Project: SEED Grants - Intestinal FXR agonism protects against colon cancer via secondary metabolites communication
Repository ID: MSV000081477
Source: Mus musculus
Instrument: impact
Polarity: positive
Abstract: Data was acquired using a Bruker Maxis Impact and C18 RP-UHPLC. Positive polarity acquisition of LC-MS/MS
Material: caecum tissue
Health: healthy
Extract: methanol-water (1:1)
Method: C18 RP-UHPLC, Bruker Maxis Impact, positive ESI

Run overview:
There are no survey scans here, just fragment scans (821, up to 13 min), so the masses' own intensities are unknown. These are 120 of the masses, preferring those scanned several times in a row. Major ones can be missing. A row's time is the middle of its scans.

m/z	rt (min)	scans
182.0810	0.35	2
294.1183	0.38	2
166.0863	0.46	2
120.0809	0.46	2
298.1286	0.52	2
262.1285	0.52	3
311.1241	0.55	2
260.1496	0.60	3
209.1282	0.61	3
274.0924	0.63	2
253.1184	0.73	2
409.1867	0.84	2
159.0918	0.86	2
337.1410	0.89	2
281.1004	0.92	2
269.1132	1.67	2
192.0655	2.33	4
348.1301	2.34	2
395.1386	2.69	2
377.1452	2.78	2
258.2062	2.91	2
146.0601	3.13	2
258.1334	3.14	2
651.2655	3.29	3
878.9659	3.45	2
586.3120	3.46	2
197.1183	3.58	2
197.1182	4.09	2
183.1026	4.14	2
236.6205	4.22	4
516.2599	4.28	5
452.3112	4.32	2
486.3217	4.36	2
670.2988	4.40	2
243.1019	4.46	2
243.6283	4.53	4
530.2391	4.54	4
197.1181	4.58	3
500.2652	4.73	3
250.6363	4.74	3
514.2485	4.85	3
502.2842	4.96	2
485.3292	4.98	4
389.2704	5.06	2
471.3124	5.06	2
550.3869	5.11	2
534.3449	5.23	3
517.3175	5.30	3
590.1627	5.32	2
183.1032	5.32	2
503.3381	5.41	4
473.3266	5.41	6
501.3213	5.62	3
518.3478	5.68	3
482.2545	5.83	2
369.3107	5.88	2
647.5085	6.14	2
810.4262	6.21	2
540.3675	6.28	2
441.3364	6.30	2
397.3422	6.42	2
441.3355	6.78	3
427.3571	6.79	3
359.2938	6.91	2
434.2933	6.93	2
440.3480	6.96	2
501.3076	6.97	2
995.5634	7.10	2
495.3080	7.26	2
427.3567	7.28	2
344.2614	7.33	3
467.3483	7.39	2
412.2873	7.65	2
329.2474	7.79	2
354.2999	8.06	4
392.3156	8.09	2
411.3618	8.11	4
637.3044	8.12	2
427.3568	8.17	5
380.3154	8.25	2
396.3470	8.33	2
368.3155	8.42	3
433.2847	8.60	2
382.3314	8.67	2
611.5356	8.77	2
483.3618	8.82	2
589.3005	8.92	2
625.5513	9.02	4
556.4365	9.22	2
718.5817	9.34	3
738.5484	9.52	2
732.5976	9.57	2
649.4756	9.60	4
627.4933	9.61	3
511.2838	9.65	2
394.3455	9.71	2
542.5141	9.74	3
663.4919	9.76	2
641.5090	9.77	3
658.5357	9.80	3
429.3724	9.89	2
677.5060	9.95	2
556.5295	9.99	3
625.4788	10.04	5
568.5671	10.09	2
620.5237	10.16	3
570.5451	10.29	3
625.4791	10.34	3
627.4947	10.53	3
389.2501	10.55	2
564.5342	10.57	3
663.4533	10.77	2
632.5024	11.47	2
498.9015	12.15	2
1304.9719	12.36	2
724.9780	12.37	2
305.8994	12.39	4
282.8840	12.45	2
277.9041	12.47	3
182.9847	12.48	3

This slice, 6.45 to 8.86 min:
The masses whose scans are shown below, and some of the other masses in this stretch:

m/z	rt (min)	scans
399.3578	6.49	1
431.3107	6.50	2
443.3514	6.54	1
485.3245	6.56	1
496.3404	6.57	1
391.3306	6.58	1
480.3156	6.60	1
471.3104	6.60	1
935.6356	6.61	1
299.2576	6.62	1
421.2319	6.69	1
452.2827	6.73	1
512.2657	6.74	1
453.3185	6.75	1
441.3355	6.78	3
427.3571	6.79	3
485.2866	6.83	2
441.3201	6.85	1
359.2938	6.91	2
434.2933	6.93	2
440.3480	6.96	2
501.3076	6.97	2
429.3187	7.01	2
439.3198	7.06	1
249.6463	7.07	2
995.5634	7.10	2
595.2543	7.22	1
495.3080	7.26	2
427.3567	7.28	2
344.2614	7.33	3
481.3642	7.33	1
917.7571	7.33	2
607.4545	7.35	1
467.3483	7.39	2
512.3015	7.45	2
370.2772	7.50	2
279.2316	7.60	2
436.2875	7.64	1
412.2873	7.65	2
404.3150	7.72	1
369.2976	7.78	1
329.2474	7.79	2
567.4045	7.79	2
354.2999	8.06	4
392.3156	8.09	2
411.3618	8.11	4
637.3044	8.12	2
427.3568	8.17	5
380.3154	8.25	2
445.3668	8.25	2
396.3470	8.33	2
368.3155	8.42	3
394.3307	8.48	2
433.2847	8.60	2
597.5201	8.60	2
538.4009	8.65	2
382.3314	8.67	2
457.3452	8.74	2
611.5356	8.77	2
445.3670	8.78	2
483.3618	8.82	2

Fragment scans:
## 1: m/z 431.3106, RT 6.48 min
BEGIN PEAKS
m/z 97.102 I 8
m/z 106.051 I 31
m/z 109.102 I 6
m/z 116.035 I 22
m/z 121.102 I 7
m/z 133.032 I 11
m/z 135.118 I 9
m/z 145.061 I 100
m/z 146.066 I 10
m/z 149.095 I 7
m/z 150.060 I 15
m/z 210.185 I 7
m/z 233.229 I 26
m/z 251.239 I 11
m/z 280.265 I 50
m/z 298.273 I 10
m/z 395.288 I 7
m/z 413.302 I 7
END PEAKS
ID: The ion is C22H43N2O6+. This scan alone may not settle the call.

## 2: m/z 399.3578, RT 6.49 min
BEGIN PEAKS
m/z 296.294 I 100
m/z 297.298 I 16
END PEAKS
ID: [M+H]+ of C23H46N2O3; probably pendecamaine, CCCCCCCCCCCCCCCC(=O)NCCC[N+](C)(C)CC(=O)[O-] or a near isomer. (p = 0.80). Class: Carboxylic acids and derivatives.
Peak assignments: m/z 296.294 C19H38NO+

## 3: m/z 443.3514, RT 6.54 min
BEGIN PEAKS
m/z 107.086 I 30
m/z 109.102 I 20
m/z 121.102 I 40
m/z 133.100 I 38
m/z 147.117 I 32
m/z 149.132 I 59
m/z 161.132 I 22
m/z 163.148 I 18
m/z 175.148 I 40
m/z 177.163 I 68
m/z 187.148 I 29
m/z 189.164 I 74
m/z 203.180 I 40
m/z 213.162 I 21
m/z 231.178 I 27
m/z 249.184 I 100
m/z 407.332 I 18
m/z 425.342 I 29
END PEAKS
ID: Likely formula C29H46O3 ([M+H]+, ion C29H47O3+). (p = 0.88).
Peak assignments: m/z 107.086 C8H11+; m/z 121.102 C9H13+; m/z 147.117 C11H15+; m/z 149.132 C11H17+; m/z 161.132 C12H17+; m/z 163.148 C12H19+; m/z 175.148 C13H19+; m/z 177.163 C13H21+; m/z 187.148 C14H19+; m/z 189.164 C14H21+; m/z 203.180 C15H23+; m/z 407.332 C29H43O+ (loss of 2 H2O); m/z 425.342 C29H45O2+ (loss of H2O)

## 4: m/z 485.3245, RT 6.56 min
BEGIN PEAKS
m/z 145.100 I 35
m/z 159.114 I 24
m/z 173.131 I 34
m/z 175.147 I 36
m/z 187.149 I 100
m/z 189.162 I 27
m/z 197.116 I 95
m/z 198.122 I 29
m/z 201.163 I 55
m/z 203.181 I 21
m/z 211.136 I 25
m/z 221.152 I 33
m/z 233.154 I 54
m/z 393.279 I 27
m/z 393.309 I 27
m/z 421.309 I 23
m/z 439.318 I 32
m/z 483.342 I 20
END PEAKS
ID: Ion formula probably C30H45O5+. (p = 0.84). Class: Prenol lipids.
Peak assignments: m/z 145.100 C11H13+; m/z 187.149 C14H19+; m/z 197.116 C11H17O3+; m/z 201.163 C15H21+; m/z 233.154 C15H21O2+; m/z 393.279 C27H37O2+ (loss of C3H8O3); m/z 421.309 C29H41O2+ (loss of CH2O2 + H2O)

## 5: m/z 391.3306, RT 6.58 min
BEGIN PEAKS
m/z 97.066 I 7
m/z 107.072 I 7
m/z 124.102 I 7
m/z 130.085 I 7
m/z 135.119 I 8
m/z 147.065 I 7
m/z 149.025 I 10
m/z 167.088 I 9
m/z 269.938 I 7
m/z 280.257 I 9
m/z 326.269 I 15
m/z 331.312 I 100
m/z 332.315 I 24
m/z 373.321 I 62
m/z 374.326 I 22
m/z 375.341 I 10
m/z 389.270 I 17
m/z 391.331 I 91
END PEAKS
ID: Ion formula probably C24H43N2O2+. This scan alone may not settle the call. (p = 0.88).
Peak assignments: m/z 331.312 C22H39N2+ (loss of C2H4O2); m/z 373.321 C24H41N2O+ (loss of H2O); m/z 391.331 precursor

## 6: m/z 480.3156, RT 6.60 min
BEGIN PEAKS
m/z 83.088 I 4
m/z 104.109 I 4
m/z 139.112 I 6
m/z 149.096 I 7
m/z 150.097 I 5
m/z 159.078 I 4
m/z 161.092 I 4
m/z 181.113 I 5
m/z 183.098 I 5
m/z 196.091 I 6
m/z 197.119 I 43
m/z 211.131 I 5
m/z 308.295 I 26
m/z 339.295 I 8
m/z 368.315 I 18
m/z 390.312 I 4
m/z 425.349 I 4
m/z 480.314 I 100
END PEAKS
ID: Fragments with one fitting formula: 161.092 C6H13N2O3+, 149.096 C10H13O+, 139.112 C9H15O+. No confident formula. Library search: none.

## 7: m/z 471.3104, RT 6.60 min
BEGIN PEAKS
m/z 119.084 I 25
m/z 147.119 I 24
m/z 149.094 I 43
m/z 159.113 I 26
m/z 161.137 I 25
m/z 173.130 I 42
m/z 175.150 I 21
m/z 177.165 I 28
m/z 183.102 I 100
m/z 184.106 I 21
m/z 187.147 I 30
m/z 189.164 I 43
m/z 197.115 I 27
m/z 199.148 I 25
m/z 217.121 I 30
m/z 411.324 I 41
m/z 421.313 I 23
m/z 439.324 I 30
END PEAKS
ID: Ion formula probably C29H43O5+.

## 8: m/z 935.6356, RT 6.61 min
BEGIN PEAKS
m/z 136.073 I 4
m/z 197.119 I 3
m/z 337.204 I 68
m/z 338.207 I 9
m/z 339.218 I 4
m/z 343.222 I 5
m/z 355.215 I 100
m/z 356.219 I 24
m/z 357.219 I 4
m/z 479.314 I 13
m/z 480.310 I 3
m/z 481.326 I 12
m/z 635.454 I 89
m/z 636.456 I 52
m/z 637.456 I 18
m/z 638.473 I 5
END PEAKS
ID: Ion formula probably C58H88NaO8+. Another ion of the same compound would help confirm this.

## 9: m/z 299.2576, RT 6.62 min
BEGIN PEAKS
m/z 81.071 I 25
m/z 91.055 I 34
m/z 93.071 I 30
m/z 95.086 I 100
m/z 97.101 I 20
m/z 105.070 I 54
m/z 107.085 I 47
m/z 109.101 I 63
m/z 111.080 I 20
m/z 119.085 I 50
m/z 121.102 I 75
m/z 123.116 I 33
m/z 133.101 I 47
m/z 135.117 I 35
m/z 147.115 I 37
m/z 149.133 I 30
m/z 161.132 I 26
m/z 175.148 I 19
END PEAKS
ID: The ion is C18H35O3+. (p = 1.00).
Peak assignments: m/z 81.071 C6H9+; m/z 93.071 C7H9+; m/z 95.086 C7H11+; m/z 97.101 C7H13+; m/z 105.070 C8H9+; m/z 107.085 C8H11+; m/z 109.101 C8H13+; m/z 111.080 C7H11O+; m/z 119.085 C9H11+; m/z 121.102 C9H13+; m/z 123.116 C9H15+; m/z 133.101 C10H13+; m/z 135.117 C10H15+; m/z 149.133 C11H17+; m/z 161.132 C12H17+

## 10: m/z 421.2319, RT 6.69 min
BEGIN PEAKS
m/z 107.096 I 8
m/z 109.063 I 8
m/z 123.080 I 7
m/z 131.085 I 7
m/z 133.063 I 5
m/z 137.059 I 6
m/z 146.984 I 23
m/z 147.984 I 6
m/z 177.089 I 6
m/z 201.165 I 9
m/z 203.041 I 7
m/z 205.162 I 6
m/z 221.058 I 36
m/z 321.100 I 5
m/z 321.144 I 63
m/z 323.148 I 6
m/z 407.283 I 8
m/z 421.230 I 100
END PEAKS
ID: Fragments with one fitting formula: 123.080 C8H11O+. No confident formula. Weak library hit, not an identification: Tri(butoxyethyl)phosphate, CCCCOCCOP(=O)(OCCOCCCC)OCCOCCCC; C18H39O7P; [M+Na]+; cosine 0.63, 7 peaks.

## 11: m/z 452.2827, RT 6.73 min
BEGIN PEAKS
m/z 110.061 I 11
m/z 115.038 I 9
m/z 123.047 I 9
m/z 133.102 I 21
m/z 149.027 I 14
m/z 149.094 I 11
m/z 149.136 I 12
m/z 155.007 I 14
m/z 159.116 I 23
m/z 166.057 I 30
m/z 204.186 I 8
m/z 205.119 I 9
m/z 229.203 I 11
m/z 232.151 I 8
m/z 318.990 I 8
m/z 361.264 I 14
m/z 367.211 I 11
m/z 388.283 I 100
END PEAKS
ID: Ion formula probably C25H42NO4S+.

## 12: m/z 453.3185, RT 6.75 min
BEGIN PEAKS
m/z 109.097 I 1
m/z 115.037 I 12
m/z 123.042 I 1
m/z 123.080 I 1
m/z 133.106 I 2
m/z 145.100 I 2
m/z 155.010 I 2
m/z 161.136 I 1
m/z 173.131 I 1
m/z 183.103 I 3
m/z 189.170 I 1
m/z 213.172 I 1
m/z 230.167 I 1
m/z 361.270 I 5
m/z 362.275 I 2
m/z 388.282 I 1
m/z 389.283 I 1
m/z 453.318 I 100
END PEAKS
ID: Ion formula probably C24H46NaO6+. (p = 0.66).
Candidates for C24H46O6 [M+Na]+, with the chance of each: Sorbitan stearate, CCCCCCCCCCCCCCCCCC(=O)OCC(O)C1OCC(O)C1O 28%; CCCCC(CC)C(=O)OOC(C)(C)CCC(C)(C)OOC(=O)C(CC)CCCC 6%; not listed 66%
Peak assignments: m/z 115.037 C3H8NaO3+; m/z 123.042 C5H8NaO2+; m/z 123.080 C8H11O+; m/z 361.270 C21H38NaO3+ (loss of C3H8O3); m/z 453.318 precursor

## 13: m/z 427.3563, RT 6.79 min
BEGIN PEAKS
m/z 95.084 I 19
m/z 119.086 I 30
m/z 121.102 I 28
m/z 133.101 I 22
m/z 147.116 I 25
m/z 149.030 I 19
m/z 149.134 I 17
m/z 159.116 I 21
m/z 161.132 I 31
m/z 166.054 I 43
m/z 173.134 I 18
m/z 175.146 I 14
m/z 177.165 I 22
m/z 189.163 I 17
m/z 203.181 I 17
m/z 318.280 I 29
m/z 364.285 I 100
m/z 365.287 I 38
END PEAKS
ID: The ion is C29H47O2+. This scan alone may not settle the call.

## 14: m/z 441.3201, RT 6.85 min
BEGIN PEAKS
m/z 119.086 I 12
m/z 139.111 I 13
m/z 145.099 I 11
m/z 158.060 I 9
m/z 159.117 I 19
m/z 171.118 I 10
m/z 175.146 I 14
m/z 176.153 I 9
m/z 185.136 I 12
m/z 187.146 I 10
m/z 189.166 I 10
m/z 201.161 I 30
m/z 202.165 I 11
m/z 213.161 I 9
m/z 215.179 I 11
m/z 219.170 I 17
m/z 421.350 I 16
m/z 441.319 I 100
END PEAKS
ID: Ion formula probably C25H45O6+. This spectrum alone may not be enough to confirm it.

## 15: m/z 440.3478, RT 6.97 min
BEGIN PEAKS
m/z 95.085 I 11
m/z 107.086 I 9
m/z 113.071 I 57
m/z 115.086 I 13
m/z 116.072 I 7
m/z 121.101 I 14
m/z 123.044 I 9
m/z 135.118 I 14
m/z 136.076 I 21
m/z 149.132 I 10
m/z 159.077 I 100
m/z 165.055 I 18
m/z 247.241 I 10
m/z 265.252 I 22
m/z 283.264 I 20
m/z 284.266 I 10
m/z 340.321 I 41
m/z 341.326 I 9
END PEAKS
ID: Likely formula C24H45N3O4 ([M+H]+, ion C24H46N3O4+). (p = 0.78). Class: Carboxylic acids and derivatives.
Peak assignments: m/z 95.085 C7H11+; m/z 107.086 C8H11+; m/z 113.071 C5H9N2O+; m/z 115.086 C5H11N2O+; m/z 121.101 C9H13+; m/z 123.044 C7H7O2+; m/z 135.118 C10H15+; m/z 136.076 C8H10NO+; m/z 149.132 C11H17+; m/z 159.077 C6H11N2O3+; m/z 165.055 C9H9O3+; m/z 283.264 C18H35O2+; m/z 340.321 C21H42NO2+

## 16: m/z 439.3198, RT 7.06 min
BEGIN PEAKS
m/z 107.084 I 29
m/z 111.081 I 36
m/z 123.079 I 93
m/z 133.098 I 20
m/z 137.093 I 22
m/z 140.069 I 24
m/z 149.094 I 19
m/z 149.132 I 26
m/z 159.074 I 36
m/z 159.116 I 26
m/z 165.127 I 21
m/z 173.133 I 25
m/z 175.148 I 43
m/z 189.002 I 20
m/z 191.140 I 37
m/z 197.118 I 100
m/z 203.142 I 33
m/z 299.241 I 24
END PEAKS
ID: The ion is C29H43O3+.

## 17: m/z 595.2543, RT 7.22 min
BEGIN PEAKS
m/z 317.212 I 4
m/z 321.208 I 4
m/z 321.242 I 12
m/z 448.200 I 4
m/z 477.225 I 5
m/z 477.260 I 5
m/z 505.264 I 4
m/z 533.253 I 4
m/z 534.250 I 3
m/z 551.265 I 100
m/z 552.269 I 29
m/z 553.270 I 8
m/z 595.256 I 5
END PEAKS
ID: Ion formula probably C34H35N4O6+. (p = 0.54).
Candidates for C34H34N4O6 [M+H]+, with the chance of each: C=Cc1c(C)c2cc3nc(c(CC(=O)O)c4nc(cc5[nH]c(cc1[nH]2)c(C)c5CC)C(C)=C4C(=O)O)C(CCC(=O)O)=C3C 23%; not listed 77%
Peak assignments: m/z 321.208 C20H25N4+; m/z 448.200 C29H26N3O2+; m/z 551.265 C33H35N4O4+ (loss of CO2); m/z 595.256 precursor

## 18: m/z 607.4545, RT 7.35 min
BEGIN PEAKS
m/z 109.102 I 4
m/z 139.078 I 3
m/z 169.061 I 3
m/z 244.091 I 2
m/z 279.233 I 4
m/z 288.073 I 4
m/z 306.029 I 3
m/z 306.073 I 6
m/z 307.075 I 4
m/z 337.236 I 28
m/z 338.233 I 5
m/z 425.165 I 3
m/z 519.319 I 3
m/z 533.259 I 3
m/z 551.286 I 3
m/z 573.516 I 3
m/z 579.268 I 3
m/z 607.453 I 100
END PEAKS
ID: Ion formula probably C34H64NaO7+.

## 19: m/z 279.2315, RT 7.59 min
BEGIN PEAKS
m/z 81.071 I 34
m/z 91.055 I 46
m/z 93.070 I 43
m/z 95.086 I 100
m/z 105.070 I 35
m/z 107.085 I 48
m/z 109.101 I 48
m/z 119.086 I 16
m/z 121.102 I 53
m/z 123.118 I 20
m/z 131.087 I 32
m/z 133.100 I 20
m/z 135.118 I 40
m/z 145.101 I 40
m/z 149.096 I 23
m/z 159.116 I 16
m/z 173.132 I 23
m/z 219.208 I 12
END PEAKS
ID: The ion is C18H31O2+. (p = 1.00).
Peak assignments: m/z 81.071 C6H9+; m/z 91.055 C7H7+; m/z 93.070 C7H9+; m/z 95.086 C7H11+; m/z 105.070 C8H9+; m/z 107.085 C8H11+; m/z 109.101 C8H13+; m/z 119.086 C9H11+; m/z 121.102 C9H13+; m/z 135.118 C10H15+; m/z 145.101 C11H13+; m/z 149.096 C10H13O+

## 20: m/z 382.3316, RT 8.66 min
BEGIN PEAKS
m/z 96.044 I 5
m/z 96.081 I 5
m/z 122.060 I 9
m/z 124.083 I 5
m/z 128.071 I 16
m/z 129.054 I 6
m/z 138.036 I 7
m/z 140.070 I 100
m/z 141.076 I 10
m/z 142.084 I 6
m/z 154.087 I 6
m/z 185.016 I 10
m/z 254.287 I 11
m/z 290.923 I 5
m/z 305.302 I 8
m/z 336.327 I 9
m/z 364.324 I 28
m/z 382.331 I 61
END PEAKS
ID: Ion formula probably C23H44NO3+. (p = 0.79).
Peak assignments: m/z 96.044 C5H6NO+; m/z 96.081 C6H10N+; m/z 122.060 C7H8NO+; m/z 128.071 C6H10NO2+; m/z 129.054 C6H9O3+; m/z 140.070 C7H10NO2+; m/z 154.087 C8H12NO2+; m/z 336.327 C22H42NO+ (loss of CH2O2); m/z 382.331 precursor

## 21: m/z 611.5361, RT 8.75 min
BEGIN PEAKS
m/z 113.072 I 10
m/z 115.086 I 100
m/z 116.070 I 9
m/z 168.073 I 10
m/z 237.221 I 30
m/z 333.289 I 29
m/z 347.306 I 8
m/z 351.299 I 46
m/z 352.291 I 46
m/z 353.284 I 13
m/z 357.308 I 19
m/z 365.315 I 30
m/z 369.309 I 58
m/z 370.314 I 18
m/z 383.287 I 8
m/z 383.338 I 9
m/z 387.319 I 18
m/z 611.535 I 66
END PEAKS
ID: The ion is C36H71N2O5+. This scan alone may not settle the call.

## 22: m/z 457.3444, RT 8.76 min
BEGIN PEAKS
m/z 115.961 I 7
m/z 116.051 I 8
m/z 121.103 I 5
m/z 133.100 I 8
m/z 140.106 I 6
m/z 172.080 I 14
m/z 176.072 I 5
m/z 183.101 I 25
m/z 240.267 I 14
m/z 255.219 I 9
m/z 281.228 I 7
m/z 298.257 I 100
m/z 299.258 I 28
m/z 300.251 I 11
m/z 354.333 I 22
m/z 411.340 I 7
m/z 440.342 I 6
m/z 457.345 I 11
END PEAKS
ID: Likely formula C25H48N2O3S ([M+H]+, ion C25H49N2O3S+). (p = 0.90). Class: Carboxylic acids and derivatives. This scan alone may not settle the call.
Peak assignments: m/z 140.106 C8H14NO+; m/z 172.080 C8H14NOS+; m/z 183.101 C10H15O3+; m/z 298.257 C18H36NS+; m/z 411.340 C24H47N2OS+ (loss of CH2O2); m/z 457.345 precursor

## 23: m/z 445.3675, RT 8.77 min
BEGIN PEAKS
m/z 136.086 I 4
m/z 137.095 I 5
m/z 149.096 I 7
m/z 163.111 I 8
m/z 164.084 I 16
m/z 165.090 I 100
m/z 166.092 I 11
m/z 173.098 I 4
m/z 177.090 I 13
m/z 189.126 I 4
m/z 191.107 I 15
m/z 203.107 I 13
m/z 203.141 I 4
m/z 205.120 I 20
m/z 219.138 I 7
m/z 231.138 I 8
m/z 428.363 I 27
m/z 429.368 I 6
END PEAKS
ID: Likely formula C29H48O3 ([M+H]+, ion C29H49O3+). (p = 0.85). Class: Prenol lipids.
Candidates for C29H48O3 [M+H]+, with the chance of each: Cc1c(C)c2c(c(C)c1O)CC(=O)C(C)(CCCC(C)CCCC(C)CCCC(C)C)O2 17%; Cc1c(C)c2c(c(C)c1O)CCC(C)(CCCC(C)CCCC(C)CCCC1(C)CO1)O2 (in silico) 6%; not listed 77%
Peak assignments: m/z 149.096 C10H13O+; m/z 163.111 C11H15O+; m/z 164.084 C10H12O2+•; m/z 165.090 C10H13O2+; m/z 177.090 C11H13O2+; m/z 191.107 C12H15O2+; m/z 203.107 C13H15O2+; m/z 219.138 C14H19O2+; m/z 231.138 C15H19O2+

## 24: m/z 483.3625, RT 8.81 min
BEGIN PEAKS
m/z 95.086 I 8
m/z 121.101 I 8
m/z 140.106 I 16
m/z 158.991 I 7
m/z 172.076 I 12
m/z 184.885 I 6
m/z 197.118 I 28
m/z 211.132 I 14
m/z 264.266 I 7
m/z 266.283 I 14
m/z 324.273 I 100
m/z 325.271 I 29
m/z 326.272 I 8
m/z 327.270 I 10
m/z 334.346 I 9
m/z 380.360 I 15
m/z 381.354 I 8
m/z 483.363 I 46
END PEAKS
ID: Likely formula C27H50N2O3S ([M+H]+, ion C27H51N2O3S+). (p = 0.81). Class: Carboxylic acids and derivatives. This scan alone may not settle the call.
Peak assignments: m/z 95.086 C7H11+; m/z 121.101 C9H13+; m/z 172.076 C11H10NO+; m/z 197.118 C11H17O3+; m/z 266.283 C18H36N+; m/z 324.273 C20H38NS+; m/z 334.346 C23H44N+; m/z 381.354 C25H49S+; m/z 483.363 precursor

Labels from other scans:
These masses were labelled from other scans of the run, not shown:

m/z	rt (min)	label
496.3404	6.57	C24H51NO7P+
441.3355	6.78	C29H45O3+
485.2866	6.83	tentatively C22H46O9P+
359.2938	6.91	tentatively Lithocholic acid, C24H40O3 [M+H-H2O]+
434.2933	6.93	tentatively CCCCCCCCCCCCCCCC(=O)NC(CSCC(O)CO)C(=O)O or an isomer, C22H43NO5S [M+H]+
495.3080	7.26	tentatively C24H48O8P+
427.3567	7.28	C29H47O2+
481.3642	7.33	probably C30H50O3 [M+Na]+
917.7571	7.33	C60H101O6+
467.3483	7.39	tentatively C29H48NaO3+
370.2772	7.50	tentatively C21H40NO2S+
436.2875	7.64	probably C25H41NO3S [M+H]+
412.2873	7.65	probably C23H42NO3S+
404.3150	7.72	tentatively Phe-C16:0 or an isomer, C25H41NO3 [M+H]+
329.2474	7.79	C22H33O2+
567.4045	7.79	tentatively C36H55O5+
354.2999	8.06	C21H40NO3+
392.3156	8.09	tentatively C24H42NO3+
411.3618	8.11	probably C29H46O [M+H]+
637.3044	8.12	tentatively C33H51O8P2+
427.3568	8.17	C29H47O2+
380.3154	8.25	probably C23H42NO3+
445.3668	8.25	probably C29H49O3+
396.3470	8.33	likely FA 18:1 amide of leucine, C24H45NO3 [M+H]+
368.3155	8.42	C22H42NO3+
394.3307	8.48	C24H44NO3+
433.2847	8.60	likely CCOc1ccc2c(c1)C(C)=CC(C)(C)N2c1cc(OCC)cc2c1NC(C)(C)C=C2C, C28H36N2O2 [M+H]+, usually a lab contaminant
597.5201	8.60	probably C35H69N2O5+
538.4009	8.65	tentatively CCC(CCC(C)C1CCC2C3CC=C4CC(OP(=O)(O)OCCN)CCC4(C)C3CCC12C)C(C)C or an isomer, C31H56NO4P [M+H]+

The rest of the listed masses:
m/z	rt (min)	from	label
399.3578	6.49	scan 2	likely pendecamaine or an isomer, C23H46N2O3 [M+H]+, usually a lab contaminant
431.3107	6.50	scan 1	probably C22H43N2O6+
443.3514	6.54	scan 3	probably C29H46O3 [M+H]+
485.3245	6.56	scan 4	tentatively C30H45O5+
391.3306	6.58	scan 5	tentatively C24H43N2O2+
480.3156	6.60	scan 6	unknown
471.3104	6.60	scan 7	tentatively C29H43O5+
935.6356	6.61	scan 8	tentatively C58H88NaO8+
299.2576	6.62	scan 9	C18H35O3+
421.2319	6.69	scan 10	unknown
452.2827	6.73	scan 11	tentatively C25H42NO4S+
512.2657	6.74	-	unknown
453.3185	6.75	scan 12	tentatively C24H46NaO6+
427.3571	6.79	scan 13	probably C29H47O2+
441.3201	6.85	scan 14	tentatively C25H45O6+
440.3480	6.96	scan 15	probably C24H45N3O4 [M+H]+
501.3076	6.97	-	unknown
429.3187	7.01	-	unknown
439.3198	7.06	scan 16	probably C29H43O3+
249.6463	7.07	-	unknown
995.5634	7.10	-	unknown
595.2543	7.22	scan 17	tentatively C34H35N4O6+
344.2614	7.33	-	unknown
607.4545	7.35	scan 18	tentatively C34H64NaO7+
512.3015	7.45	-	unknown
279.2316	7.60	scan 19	C18H31O2+
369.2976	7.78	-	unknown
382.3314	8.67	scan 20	tentatively C23H44NO3+
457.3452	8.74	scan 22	probably C25H48N2O3S [M+H]+
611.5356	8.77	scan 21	probably C36H71N2O5+
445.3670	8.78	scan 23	probably C29H48O3 [M+H]+
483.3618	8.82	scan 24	probably C27H50N2O3S [M+H]+